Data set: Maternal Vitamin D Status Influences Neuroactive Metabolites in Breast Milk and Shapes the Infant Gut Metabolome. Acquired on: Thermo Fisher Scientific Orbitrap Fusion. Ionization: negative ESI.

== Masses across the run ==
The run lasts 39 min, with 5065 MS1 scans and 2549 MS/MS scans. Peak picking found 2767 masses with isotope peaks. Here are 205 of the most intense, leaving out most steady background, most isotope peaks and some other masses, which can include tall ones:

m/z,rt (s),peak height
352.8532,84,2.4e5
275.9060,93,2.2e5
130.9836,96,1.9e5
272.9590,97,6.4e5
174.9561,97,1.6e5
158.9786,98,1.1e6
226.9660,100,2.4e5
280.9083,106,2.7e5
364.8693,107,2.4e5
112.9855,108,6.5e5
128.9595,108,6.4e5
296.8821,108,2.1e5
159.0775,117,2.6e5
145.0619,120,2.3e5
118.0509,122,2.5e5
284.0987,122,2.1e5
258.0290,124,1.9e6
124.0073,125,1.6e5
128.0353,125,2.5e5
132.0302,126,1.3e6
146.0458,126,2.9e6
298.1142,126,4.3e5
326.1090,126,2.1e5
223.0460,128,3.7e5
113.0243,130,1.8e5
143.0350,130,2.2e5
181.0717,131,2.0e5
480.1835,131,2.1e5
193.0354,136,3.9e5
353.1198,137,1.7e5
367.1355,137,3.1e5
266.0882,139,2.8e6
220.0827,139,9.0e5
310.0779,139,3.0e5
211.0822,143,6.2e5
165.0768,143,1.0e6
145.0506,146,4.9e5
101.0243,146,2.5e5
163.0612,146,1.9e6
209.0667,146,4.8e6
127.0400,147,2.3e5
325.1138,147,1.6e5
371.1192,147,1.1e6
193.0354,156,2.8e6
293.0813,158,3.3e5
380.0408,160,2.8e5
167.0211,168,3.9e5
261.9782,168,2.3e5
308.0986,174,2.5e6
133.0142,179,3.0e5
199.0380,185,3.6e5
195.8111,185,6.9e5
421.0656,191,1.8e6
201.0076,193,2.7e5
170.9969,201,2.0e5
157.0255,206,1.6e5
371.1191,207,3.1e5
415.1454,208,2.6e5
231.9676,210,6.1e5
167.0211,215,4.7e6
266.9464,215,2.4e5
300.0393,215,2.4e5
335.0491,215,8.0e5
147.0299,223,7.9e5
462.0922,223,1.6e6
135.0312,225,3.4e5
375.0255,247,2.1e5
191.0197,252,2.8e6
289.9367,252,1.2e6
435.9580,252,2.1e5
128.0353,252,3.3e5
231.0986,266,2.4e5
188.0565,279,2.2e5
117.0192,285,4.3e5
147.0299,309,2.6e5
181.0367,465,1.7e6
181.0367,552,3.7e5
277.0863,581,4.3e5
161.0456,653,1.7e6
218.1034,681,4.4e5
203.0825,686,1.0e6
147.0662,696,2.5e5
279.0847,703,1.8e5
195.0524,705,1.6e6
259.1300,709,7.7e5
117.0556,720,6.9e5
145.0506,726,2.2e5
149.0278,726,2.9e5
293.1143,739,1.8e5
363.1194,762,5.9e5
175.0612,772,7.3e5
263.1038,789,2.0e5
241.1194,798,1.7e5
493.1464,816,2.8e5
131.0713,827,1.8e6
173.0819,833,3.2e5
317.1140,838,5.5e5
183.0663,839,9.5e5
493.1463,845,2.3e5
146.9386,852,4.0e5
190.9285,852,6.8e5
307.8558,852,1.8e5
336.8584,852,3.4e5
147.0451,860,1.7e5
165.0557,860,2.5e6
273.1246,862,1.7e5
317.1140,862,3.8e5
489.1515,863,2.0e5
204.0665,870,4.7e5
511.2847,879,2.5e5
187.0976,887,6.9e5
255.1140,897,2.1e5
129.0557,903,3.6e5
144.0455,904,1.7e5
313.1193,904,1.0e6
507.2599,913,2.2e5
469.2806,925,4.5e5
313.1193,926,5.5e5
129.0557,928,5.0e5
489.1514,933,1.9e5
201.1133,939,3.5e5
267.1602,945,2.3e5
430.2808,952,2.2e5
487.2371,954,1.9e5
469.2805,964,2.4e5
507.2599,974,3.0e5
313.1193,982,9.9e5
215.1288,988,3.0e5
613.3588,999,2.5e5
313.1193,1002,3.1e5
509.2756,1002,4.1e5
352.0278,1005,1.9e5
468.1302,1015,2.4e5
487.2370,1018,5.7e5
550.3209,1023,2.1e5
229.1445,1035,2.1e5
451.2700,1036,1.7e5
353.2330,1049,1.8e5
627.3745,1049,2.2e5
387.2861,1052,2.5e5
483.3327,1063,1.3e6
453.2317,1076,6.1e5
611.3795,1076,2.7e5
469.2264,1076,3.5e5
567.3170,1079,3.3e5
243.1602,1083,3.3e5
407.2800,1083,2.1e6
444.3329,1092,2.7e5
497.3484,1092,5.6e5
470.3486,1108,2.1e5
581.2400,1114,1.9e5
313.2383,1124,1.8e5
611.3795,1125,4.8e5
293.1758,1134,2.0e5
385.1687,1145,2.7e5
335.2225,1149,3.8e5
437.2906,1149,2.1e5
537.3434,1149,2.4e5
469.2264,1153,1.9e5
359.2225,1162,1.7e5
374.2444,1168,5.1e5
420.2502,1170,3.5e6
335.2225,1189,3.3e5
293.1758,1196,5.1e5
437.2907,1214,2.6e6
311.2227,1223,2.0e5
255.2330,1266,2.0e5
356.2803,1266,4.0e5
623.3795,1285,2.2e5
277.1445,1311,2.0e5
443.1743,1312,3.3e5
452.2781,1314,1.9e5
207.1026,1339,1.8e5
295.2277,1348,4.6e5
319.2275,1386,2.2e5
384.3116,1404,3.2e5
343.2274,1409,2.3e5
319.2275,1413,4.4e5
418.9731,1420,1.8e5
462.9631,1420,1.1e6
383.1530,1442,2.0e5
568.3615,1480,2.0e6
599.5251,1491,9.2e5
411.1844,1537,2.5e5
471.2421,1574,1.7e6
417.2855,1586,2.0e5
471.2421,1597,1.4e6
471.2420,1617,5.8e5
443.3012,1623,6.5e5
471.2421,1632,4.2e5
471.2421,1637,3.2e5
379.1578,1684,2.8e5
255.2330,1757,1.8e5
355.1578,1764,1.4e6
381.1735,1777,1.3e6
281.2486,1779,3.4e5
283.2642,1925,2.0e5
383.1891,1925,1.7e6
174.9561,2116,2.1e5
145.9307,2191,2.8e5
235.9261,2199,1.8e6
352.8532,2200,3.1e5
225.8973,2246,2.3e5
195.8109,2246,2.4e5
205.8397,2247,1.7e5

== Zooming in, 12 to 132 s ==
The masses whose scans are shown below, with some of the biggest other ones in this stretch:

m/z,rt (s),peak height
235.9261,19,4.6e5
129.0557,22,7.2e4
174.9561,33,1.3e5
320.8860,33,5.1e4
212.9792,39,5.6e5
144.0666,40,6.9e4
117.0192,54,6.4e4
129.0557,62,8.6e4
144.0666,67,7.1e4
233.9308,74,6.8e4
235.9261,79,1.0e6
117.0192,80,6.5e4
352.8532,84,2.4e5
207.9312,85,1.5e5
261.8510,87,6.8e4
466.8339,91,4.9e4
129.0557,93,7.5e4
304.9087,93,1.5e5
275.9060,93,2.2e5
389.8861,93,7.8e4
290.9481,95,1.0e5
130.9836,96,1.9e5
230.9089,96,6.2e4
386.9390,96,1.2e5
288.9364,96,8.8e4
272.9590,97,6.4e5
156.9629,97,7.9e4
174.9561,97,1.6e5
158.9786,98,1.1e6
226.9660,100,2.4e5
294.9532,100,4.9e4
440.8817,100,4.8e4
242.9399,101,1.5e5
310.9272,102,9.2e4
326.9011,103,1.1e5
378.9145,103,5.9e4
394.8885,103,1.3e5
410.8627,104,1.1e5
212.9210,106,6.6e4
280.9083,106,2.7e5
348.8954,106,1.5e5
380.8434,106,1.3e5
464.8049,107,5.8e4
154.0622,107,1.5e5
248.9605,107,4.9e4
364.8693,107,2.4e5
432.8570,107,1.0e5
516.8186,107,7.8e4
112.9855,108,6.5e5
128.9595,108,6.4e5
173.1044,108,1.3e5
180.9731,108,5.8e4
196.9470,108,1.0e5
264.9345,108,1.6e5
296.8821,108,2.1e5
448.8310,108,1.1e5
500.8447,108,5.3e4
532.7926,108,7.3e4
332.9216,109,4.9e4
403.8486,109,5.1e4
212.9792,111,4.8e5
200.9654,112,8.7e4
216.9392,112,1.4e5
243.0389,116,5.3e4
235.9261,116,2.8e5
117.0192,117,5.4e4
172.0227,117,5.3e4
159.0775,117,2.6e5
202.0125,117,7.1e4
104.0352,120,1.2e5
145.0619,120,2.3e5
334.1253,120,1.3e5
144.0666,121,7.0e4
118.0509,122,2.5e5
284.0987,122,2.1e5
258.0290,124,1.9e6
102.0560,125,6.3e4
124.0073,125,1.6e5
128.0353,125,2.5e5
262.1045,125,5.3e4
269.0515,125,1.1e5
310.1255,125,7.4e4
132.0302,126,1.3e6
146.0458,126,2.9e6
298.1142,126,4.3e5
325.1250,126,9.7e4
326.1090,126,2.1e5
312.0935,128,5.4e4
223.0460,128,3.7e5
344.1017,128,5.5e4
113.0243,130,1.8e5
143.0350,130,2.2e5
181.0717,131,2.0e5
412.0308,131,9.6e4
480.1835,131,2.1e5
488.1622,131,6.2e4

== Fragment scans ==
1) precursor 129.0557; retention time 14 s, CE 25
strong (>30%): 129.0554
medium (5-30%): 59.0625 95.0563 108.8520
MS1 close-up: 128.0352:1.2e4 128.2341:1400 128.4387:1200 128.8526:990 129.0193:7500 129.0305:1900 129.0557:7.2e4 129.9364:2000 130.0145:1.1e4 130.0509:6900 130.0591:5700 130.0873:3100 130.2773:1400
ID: Composition C6H9O3-; not identified further.

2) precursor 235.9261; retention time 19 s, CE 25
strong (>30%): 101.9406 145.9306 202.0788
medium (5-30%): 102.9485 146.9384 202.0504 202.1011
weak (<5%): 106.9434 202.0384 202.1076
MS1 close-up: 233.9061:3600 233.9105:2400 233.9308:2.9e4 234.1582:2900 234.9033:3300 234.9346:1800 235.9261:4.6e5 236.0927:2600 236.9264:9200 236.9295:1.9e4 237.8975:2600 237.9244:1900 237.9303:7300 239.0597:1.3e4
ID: Likely inorganic or metal-containing ion. Estimated probability 0.80.

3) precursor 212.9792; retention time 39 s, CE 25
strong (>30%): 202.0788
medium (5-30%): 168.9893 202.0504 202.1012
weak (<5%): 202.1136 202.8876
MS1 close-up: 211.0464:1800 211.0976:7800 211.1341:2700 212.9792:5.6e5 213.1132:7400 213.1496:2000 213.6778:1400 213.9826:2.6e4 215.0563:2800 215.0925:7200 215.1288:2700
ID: Composition C4F7O2-; not identified further. Much of the strong signal is not assigned to this ion.

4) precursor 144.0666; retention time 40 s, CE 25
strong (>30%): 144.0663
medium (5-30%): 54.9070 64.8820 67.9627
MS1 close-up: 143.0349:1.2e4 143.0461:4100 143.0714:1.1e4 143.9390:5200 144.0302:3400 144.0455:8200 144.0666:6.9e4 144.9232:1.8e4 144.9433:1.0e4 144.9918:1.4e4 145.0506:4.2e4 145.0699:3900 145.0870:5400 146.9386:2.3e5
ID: Composition C6H10NO3-; not identified further.

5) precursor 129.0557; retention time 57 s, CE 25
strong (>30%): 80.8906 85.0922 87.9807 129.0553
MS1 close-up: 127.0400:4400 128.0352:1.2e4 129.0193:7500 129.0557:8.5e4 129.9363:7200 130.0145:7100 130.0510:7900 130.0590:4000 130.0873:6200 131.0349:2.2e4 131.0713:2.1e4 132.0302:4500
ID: Composition C6H9O3-; not identified further.

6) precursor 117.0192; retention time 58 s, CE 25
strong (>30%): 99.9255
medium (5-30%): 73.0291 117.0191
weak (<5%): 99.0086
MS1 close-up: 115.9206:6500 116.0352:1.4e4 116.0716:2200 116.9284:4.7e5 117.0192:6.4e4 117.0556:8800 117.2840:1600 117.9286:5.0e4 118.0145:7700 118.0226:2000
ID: C4H5O4-; most likely C4H6O4 as [M-H]-. No structure assigned. The spectrum may be mixed.

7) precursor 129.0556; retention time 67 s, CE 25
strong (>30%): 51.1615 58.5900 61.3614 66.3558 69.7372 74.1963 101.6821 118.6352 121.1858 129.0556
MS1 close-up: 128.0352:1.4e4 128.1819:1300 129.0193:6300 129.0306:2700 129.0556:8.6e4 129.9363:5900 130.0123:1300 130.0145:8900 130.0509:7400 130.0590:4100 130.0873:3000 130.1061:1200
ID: Composition C6H9O3-; not identified further. This scan alone may not settle the call. Much of the strong signal is not assigned to this ion.

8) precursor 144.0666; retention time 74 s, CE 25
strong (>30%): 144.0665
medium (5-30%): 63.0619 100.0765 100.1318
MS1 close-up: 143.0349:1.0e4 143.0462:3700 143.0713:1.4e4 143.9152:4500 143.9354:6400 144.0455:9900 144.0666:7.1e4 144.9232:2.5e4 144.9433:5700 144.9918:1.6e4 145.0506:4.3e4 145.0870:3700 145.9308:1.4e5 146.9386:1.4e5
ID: Composition C6H10NO3-; not identified further.

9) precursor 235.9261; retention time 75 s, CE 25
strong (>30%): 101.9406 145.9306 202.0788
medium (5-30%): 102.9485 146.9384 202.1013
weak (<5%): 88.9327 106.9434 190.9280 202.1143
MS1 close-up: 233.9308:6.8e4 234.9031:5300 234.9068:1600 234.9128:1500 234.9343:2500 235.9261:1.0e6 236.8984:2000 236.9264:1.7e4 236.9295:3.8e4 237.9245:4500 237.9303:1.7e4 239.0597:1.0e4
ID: Likely inorganic or metal-containing ion. Estimated probability 0.80.

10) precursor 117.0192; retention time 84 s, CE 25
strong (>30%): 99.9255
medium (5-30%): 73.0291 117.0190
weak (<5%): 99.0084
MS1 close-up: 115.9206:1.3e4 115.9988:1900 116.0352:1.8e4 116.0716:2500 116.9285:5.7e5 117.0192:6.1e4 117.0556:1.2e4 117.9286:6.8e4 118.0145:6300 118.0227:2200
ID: C4H5O4-; most likely C4H6O4 as [M-H]-. No structure assigned. The spectrum may be mixed.

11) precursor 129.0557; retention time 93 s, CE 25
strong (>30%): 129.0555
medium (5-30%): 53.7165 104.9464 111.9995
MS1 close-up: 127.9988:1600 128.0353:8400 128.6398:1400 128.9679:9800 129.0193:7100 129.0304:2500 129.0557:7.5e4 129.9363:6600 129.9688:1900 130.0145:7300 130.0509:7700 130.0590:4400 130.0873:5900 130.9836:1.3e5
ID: Composition C6H9O3-; not identified further. This scan alone may not settle the call.

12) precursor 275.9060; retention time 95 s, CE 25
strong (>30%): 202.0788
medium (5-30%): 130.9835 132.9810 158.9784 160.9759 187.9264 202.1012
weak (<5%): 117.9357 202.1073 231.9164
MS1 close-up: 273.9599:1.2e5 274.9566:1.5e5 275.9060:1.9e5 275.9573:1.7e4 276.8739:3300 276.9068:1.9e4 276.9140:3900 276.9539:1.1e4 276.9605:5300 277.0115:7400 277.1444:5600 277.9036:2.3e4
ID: Likely inorganic or metal-containing ion. Estimated probability 0.80.

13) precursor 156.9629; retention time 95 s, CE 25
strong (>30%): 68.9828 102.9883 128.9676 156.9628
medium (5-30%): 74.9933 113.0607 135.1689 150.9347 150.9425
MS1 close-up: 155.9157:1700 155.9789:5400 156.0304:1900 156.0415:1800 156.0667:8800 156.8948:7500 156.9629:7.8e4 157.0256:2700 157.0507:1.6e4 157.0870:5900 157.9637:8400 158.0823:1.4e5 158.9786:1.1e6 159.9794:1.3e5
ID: Likely inorganic or metal-containing ion. Estimated probability 0.80.

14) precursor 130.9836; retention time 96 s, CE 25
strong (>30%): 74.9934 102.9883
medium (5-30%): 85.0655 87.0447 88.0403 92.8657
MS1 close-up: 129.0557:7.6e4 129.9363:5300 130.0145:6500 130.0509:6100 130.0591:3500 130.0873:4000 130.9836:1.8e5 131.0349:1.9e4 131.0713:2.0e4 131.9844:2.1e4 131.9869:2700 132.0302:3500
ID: Mass differences fit CO to 102.9883. No formula scored well. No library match.

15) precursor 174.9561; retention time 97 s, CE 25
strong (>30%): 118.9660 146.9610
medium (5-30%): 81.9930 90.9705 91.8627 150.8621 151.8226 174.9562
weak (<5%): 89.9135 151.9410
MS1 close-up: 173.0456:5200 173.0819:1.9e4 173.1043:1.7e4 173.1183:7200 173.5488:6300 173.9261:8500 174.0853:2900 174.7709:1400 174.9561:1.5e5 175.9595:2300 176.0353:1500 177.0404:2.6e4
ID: Likely calcium adduct ion: CaC3H3O6-. Estimated probability 0.89.

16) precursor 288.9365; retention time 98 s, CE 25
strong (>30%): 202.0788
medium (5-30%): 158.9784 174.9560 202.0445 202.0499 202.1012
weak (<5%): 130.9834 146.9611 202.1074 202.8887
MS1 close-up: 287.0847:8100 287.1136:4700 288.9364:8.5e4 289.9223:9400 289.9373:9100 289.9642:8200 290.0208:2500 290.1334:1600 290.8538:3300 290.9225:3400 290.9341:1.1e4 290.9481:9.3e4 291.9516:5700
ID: Likely inorganic or metal-containing ion. This scan alone may not settle the call. Estimated probability 0.78.

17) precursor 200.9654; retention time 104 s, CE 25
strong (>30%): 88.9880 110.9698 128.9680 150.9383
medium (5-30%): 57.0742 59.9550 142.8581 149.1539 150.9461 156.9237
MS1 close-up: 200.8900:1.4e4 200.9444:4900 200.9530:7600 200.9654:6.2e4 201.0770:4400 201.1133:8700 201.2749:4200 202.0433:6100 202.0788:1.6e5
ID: Likely inorganic or metal-containing ion. Estimated probability 0.65.

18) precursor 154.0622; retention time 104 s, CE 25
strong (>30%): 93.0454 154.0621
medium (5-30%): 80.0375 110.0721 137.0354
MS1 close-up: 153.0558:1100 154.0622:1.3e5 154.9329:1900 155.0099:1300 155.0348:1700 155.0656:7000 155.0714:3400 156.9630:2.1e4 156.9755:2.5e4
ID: [M-H]- of C6H9N3O2, probably histidine, NC(Cc1c[nH]cn1)C(=O)O. Estimated probability 0.86.
Peak assignments: 154.0621 = C6H8N3O2- precursor | 137.0354 = C6H5N2O2- (NH3 lost) | 110.0721 = C5H8N3- (CO2 lost) | 93.0454 = C5H5N2- (CH3NO2 lost) | 80.0375 = C4H4N2-•
Ranked candidates for C6H9N3O2 [M-H]-: histidine, NC(Cc1c[nH]cn1)C(=O)O (0.86) | not listed (0.14)

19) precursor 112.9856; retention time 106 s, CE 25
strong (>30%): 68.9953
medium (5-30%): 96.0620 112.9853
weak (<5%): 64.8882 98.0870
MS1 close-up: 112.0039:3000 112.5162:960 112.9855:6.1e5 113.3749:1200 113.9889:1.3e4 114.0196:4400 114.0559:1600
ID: Tentatively Trifluoroacetic acid, O=C(O)C(F)(F)F (C2HF3O2, [M-H]-). Estimated probability 0.60.
Peak assignments: 112.9853 = C2F3O2- precursor | 68.9953 = CF3- (CO2 lost)
Ranked candidates for C2HF3O2 [M-H]-: Trifluoroacetic acid, O=C(O)C(F)(F)F (0.60) | 2,2-difluoro-2-hydroxyacetyl fluoride, O=C(F)C(O)(F)F (0.07) | difluoromethyl carbonofluoridate, O=C(F)OC(F)F (0.04) | not listed (0.29)

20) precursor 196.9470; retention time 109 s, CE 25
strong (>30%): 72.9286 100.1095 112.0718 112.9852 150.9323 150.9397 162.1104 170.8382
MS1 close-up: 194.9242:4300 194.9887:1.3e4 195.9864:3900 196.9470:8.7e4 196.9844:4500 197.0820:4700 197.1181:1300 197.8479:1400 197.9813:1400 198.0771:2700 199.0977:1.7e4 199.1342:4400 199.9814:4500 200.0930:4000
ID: Likely inorganic or metal-containing ion. Estimated probability 0.65.

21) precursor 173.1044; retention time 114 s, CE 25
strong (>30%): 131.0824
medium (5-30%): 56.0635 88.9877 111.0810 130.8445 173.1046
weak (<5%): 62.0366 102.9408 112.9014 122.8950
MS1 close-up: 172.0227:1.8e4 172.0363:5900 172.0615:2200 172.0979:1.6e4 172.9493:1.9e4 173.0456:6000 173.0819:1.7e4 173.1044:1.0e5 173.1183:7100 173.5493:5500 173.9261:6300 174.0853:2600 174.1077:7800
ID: C6H13N4O2-; most likely C6H14N4O2 as [M-H]-. No structure assigned. Estimated probability 0.94.
Peak assignments: 173.1046 = C6H13N4O2- precursor | 131.0824 = C5H11N2O2- (CH2N2 lost)
Ranked candidates for C6H14N4O2 [M-H]-: Arginine, NC(N)=NCCCC(N)C(=O)O (0.15) | not listed (0.85)

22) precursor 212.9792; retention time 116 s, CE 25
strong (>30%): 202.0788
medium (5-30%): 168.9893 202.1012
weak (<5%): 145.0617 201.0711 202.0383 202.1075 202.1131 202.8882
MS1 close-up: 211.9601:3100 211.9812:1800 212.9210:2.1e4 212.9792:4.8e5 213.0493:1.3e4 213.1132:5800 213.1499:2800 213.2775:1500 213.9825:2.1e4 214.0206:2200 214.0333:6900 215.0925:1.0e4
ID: Composition C4F7O2-; not identified further. Much of the strong signal is not assigned to this ion.

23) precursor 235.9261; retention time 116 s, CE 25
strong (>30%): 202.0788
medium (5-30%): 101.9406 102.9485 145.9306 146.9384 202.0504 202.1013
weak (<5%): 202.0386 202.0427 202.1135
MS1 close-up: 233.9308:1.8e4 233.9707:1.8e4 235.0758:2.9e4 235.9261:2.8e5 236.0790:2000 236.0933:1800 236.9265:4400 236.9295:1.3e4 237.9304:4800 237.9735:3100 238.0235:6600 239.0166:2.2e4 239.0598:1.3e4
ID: Likely inorganic or metal-containing ion. Estimated probability 0.80.

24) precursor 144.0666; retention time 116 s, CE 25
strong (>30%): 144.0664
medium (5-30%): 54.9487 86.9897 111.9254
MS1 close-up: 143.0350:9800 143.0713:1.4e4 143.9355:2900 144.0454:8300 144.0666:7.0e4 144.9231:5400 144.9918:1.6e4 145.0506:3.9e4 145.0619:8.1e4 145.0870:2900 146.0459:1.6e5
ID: Composition C6H10NO3-; not identified further.

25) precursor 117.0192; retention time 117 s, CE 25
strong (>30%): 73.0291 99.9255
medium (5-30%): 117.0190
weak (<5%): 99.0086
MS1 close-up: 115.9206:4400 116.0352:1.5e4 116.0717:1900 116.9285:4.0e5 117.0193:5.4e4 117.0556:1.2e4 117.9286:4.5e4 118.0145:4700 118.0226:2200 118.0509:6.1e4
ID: C4H5O4-; most likely C4H6O4 as [M-H]-. No structure assigned. The spectrum may be mixed.

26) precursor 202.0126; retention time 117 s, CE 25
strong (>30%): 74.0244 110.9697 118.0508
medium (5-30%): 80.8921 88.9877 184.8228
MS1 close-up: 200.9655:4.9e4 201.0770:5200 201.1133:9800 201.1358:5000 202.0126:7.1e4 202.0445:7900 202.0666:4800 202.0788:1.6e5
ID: No formula scored well. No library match. The spectrum may be mixed.

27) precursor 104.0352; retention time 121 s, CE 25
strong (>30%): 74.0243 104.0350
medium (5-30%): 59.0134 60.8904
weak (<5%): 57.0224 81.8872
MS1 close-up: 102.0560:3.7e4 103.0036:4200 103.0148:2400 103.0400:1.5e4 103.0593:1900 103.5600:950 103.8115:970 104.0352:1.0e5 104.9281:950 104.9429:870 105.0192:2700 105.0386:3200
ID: Composition C3H6NO3-; not identified further. Estimated probability 1.00.
Peak assignments: 104.0350 = C3H6NO3- precursor | 74.0243 = C2H4NO2- (CH2O lost) | 59.0134 = C2H3O2- (CH3NO lost)

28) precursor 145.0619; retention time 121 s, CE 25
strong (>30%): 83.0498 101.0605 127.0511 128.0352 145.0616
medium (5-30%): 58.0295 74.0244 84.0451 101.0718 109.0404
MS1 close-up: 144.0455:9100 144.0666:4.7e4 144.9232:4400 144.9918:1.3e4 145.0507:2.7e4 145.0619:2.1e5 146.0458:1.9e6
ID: [M-H]- of C5H10N2O3, probably Glutamine, NC(=O)CCC(N)C(=O)O. Estimated probability 0.83. Likely class: Carboxylic acids and derivatives.
Peak assignments: 145.0616 = C5H9N2O3- precursor | 128.0352 = C5H6NO3- (NH3 lost) | 127.0511 = C5H7N2O2- (H2O lost) | 109.0404 = C5H5N2O- (2 H2O lost) | 101.0718 = C4H9N2O- (CO2 lost) | 84.0451 = C4H6NO- (CH3NO2 lost) | 74.0244 = C2H4NO2- glycinate | 58.0295 = C2H4NO- (C3H5NO2 lost)
Ranked candidates for C5H10N2O3 [M-H]-: Glutamine, NC(=O)CCC(N)C(=O)O (0.83) | not listed (0.17)

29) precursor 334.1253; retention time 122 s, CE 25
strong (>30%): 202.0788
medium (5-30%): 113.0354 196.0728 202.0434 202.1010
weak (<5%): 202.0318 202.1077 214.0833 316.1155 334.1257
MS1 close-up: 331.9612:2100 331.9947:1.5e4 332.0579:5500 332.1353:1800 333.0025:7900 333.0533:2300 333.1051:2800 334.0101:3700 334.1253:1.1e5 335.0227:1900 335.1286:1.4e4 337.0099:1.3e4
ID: Best ion formula, uncertain: C12H20N3O8-.

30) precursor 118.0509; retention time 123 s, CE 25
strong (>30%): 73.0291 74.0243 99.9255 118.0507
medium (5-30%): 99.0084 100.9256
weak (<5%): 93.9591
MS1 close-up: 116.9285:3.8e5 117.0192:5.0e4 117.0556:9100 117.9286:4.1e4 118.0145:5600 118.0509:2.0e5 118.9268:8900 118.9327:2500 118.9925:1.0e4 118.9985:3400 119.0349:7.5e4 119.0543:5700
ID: Composition C4H8NO3-; not identified further.

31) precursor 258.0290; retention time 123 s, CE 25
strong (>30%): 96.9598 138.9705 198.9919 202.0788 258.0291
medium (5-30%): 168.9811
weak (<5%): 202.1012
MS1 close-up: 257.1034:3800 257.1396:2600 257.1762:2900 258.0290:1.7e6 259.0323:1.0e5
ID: C6H12NO8S-; most likely C6H13NO8S as [M-H]-. No structure assigned. Estimated probability 0.99. Likely class: Organooxygen compounds.
Peak assignments: 258.0291 = C6H12NO8S- precursor | 198.9919 = C4H7O7S- (C2H5NO lost) | 168.9811 = C3H5O6S- (C3H7NO2 lost) | 138.9705 = C2H3O5S- | 96.9598 = HO4S-
Ranked candidates for C6H13NO8S [M-H]-: Glucosamine 6-sulfate, NC1C(O)OC(COS(=O)(=O)O)C(O)C1O (0.19) | NC(C=O)C(O)C(O)C(O)COS(=O)(=O)O (0.03) | not listed (0.78)

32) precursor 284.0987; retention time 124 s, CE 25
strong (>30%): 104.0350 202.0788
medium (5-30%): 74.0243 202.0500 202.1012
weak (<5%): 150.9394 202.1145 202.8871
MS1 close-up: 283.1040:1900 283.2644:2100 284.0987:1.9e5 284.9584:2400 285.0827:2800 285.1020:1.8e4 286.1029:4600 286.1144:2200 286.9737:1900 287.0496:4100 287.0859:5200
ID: Best ion formula, uncertain: C9H18NO9-. Another ion of the same compound would help confirm this. Much of the strong signal is not assigned to this ion.

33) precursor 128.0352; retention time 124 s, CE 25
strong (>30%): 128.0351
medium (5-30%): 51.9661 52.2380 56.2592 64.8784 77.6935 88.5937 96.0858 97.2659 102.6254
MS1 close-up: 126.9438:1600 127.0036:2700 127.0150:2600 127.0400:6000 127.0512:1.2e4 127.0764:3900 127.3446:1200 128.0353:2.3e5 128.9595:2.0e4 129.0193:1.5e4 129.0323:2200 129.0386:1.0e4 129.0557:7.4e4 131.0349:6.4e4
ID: Composition C5H6NO3-; not identified further. Another ion of the same compound would help confirm this.

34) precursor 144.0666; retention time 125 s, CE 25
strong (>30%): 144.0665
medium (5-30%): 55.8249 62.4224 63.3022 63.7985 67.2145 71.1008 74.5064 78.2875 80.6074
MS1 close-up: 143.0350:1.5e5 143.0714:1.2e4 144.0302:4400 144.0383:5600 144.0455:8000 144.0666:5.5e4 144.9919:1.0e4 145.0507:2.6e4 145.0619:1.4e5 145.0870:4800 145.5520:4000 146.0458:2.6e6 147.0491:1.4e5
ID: Best ion formula, uncertain: C6H10NO3-. This scan alone may not settle the call. Much of the strong signal is not assigned to this ion.

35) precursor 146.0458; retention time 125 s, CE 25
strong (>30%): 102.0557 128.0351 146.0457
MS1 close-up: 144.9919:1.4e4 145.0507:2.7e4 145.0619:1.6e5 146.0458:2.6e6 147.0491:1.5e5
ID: [M-H]- of C5H9NO4, probably glutamic acid, NC(CCC(=O)O)C(=O)O. This scan alone may not settle the call. Estimated probability 0.89.
Peak assignments: 146.0457 = C5H8NO4- precursor | 128.0351 = C5H6NO3- (H2O lost) | 102.0557 = C4H8NO2- (CO2 lost)
Ranked candidates for C5H9NO4 [M-H]-: glutamic acid, NC(CCC(=O)O)C(=O)O (0.89) | not listed (0.11)

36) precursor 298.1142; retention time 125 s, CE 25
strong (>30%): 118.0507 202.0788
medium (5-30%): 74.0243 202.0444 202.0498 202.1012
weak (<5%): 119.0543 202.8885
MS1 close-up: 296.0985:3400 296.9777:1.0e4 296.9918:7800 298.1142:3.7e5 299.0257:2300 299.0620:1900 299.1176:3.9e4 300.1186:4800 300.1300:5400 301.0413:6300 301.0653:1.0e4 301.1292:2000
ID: Mass differences fit C6H12O6 to 118.0507. No formula scored well. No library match.

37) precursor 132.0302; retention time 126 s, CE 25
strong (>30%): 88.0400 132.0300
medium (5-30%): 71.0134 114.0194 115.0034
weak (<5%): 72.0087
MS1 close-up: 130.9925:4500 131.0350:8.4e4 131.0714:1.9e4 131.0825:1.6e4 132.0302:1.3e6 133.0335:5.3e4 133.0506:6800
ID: Aspartic acid, NC(CC(=O)O)C(=O)O; C4H7NO4, [M-H]-. No standard was run. Estimated probability 0.97.
Peak assignments: 132.0300 = C4H6NO4- precursor | 115.0034 = C4H3O4- (NH3 lost) | 114.0194 = C4H4NO3- (H2O lost) | 88.0400 = C3H6NO2- (CO2 lost) | 71.0134 = C3H3O2- (CH3NO2 lost)
Ranked candidates for C4H7NO4 [M-H]-: Aspartic acid, NC(CC(=O)O)C(=O)O (0.97) | not listed (0.03)

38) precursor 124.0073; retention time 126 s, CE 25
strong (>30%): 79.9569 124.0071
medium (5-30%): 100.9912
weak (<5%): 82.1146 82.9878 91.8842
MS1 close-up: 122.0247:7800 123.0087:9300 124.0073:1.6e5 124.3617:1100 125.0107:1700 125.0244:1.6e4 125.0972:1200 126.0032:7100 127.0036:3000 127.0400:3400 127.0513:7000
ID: C2H6NO3S-; most likely C2H7NO3S as [M-H]-. No structure assigned. Estimated probability 0.98.
Ranked candidates for C2H7NO3S [M-H]-: Taurine, NCCS(=O)(=O)O (0.48) | not listed (0.52)

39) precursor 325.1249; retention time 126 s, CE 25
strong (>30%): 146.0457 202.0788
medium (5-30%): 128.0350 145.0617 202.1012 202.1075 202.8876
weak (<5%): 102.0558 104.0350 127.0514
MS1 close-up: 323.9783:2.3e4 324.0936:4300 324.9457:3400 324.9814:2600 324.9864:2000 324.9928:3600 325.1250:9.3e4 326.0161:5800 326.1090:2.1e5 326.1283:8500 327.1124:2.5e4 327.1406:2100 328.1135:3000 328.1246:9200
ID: Mass differences fit C6H12O6 to 145.0617. No formula scored well. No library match.

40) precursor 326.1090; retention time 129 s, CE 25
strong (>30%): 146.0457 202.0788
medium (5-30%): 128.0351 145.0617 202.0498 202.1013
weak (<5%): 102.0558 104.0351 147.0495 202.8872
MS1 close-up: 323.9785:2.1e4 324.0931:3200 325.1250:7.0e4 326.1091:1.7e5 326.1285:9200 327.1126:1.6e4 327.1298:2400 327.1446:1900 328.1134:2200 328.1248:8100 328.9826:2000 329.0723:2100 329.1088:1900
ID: Mass differences fit C6H12O6 to 146.0457. No formula scored well. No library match.

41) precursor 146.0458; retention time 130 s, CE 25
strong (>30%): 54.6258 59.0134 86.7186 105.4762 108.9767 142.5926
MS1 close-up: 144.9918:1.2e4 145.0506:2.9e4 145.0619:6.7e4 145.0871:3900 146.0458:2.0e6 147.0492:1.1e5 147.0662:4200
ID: Composition C5H8NO4-; not identified further. This scan alone may not settle the call. Much of the strong signal is not assigned to this ion.

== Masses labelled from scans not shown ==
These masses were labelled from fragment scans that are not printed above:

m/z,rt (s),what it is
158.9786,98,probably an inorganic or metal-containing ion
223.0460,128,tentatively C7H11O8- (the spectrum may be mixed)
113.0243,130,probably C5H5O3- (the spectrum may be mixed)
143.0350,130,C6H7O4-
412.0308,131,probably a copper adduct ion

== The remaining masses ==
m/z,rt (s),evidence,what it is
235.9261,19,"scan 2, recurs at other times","probably an inorganic or metal-containing ion (perhaps background, or a peak's tail)"
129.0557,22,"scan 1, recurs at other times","probably C6H9O3- (perhaps background, or a peak's tail)"
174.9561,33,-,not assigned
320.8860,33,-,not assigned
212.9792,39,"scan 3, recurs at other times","probably C4F7O2- (the spectrum may be mixed) (perhaps background, or a peak's tail)"
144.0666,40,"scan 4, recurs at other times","probably C6H10NO3- (perhaps background, or a peak's tail)"
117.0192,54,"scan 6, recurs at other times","probably C4H6O4 [M-H]- (the spectrum may be mixed) (perhaps background, or a peak's tail)"
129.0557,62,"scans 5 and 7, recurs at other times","probably C6H9O3- (perhaps background, or a peak's tail)"
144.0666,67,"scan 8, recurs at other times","probably C6H10NO3- (perhaps background, or a peak's tail)"
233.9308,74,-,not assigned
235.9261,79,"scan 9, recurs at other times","probably an inorganic or metal-containing ion (perhaps background, or a peak's tail)"
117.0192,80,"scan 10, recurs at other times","probably C4H6O4 [M-H]- (the spectrum may be mixed) (perhaps background, or a peak's tail)"
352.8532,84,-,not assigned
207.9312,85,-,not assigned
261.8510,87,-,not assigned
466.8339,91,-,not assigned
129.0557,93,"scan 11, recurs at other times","probably C6H9O3- (perhaps background, or a peak's tail)"
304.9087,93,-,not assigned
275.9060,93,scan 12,probably an inorganic or metal-containing ion
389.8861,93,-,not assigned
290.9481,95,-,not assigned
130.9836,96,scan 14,not assigned
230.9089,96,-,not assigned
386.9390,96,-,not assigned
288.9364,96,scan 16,probably an inorganic or metal-containing ion
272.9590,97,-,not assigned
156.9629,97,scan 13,probably an inorganic or metal-containing ion
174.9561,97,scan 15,probably a calcium adduct ion
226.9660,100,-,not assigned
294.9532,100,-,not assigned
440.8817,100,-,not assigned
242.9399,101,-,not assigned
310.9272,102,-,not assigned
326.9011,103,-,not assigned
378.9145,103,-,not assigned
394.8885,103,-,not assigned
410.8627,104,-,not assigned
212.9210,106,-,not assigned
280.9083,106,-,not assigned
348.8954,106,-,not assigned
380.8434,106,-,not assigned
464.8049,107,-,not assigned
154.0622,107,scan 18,"likely histidine, C6H9N3O2 [M-H]-"
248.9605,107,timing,"probably [2M+Na-2H]- of the molecule that gives 112.9855 (tentatively Trifluoroacetic acid), usually a lab contaminant"
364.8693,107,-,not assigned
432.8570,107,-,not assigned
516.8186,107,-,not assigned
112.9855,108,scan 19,"tentatively Trifluoroacetic acid, C2HF3O2 [M-H]-, usually a lab contaminant"
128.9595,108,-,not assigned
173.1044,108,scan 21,probably C6H14N4O2 [M-H]-
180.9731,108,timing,"probably [M-H+HCOONa]- of the molecule that gives 112.9855 (tentatively Trifluoroacetic acid), usually a lab contaminant"
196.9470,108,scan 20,probably an inorganic or metal-containing ion
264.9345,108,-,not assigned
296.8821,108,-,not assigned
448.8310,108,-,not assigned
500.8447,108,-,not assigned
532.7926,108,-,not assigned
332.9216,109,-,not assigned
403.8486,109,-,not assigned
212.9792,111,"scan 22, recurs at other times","probably C4F7O2- (the spectrum may be mixed) (perhaps background, or a peak's tail)"
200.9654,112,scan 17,probably an inorganic or metal-containing ion
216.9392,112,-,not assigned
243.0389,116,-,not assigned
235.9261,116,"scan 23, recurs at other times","probably an inorganic or metal-containing ion (perhaps background, or a peak's tail)"
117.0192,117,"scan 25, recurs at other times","probably C4H6O4 [M-H]- (the spectrum may be mixed) (perhaps background, or a peak's tail)"
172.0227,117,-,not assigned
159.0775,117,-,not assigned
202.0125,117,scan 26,not assigned
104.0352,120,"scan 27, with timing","C3H6NO3-, probably an in-source fragment of the molecule that gives 284.0987 (tentatively C9H18NO9-)"
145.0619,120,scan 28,"likely Glutamine, C5H10N2O3 [M-H]-"
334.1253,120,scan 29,tentatively C12H20N3O8-
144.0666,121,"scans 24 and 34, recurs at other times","probably C6H10NO3- (perhaps background, or a peak's tail)"
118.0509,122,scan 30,probably C4H8NO3-
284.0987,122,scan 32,tentatively C9H18NO9- (the spectrum may be mixed)
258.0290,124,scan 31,probably C6H13NO8S [M-H]-
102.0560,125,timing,probably an in-source fragment of the molecule that gives 146.0458 (likely glutamic acid)
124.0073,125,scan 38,probably C2H7NO3S [M-H]-
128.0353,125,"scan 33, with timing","C5H6NO3-, probably an in-source fragment of the molecule that gives 146.0458 (likely glutamic acid)"
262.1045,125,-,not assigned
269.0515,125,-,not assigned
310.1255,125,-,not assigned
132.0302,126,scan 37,"Aspartic acid, C4H7NO4 [M-H]-"
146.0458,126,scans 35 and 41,"likely glutamic acid, C5H9NO4 [M-H]-"
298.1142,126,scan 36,not assigned
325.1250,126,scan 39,not assigned
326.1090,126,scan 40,not assigned
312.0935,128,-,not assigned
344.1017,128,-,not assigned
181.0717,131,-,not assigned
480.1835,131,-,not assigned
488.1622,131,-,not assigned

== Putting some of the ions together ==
- At 108 s, 3 masses probably come from one molecule, tentatively Trifluoroacetic acid (C2HF3O2), usually a lab contaminant: 112.9855 [M-H]-, 180.9731 [M-H+HCOONa]- and 248.9605 [2M+Na-2H]-.
- At 126 s, 3 masses probably come from one molecule, likely glutamic acid (C5H9NO4): 146.0458 [M-H]-, 102.0560 fragment and 128.0353 fragment.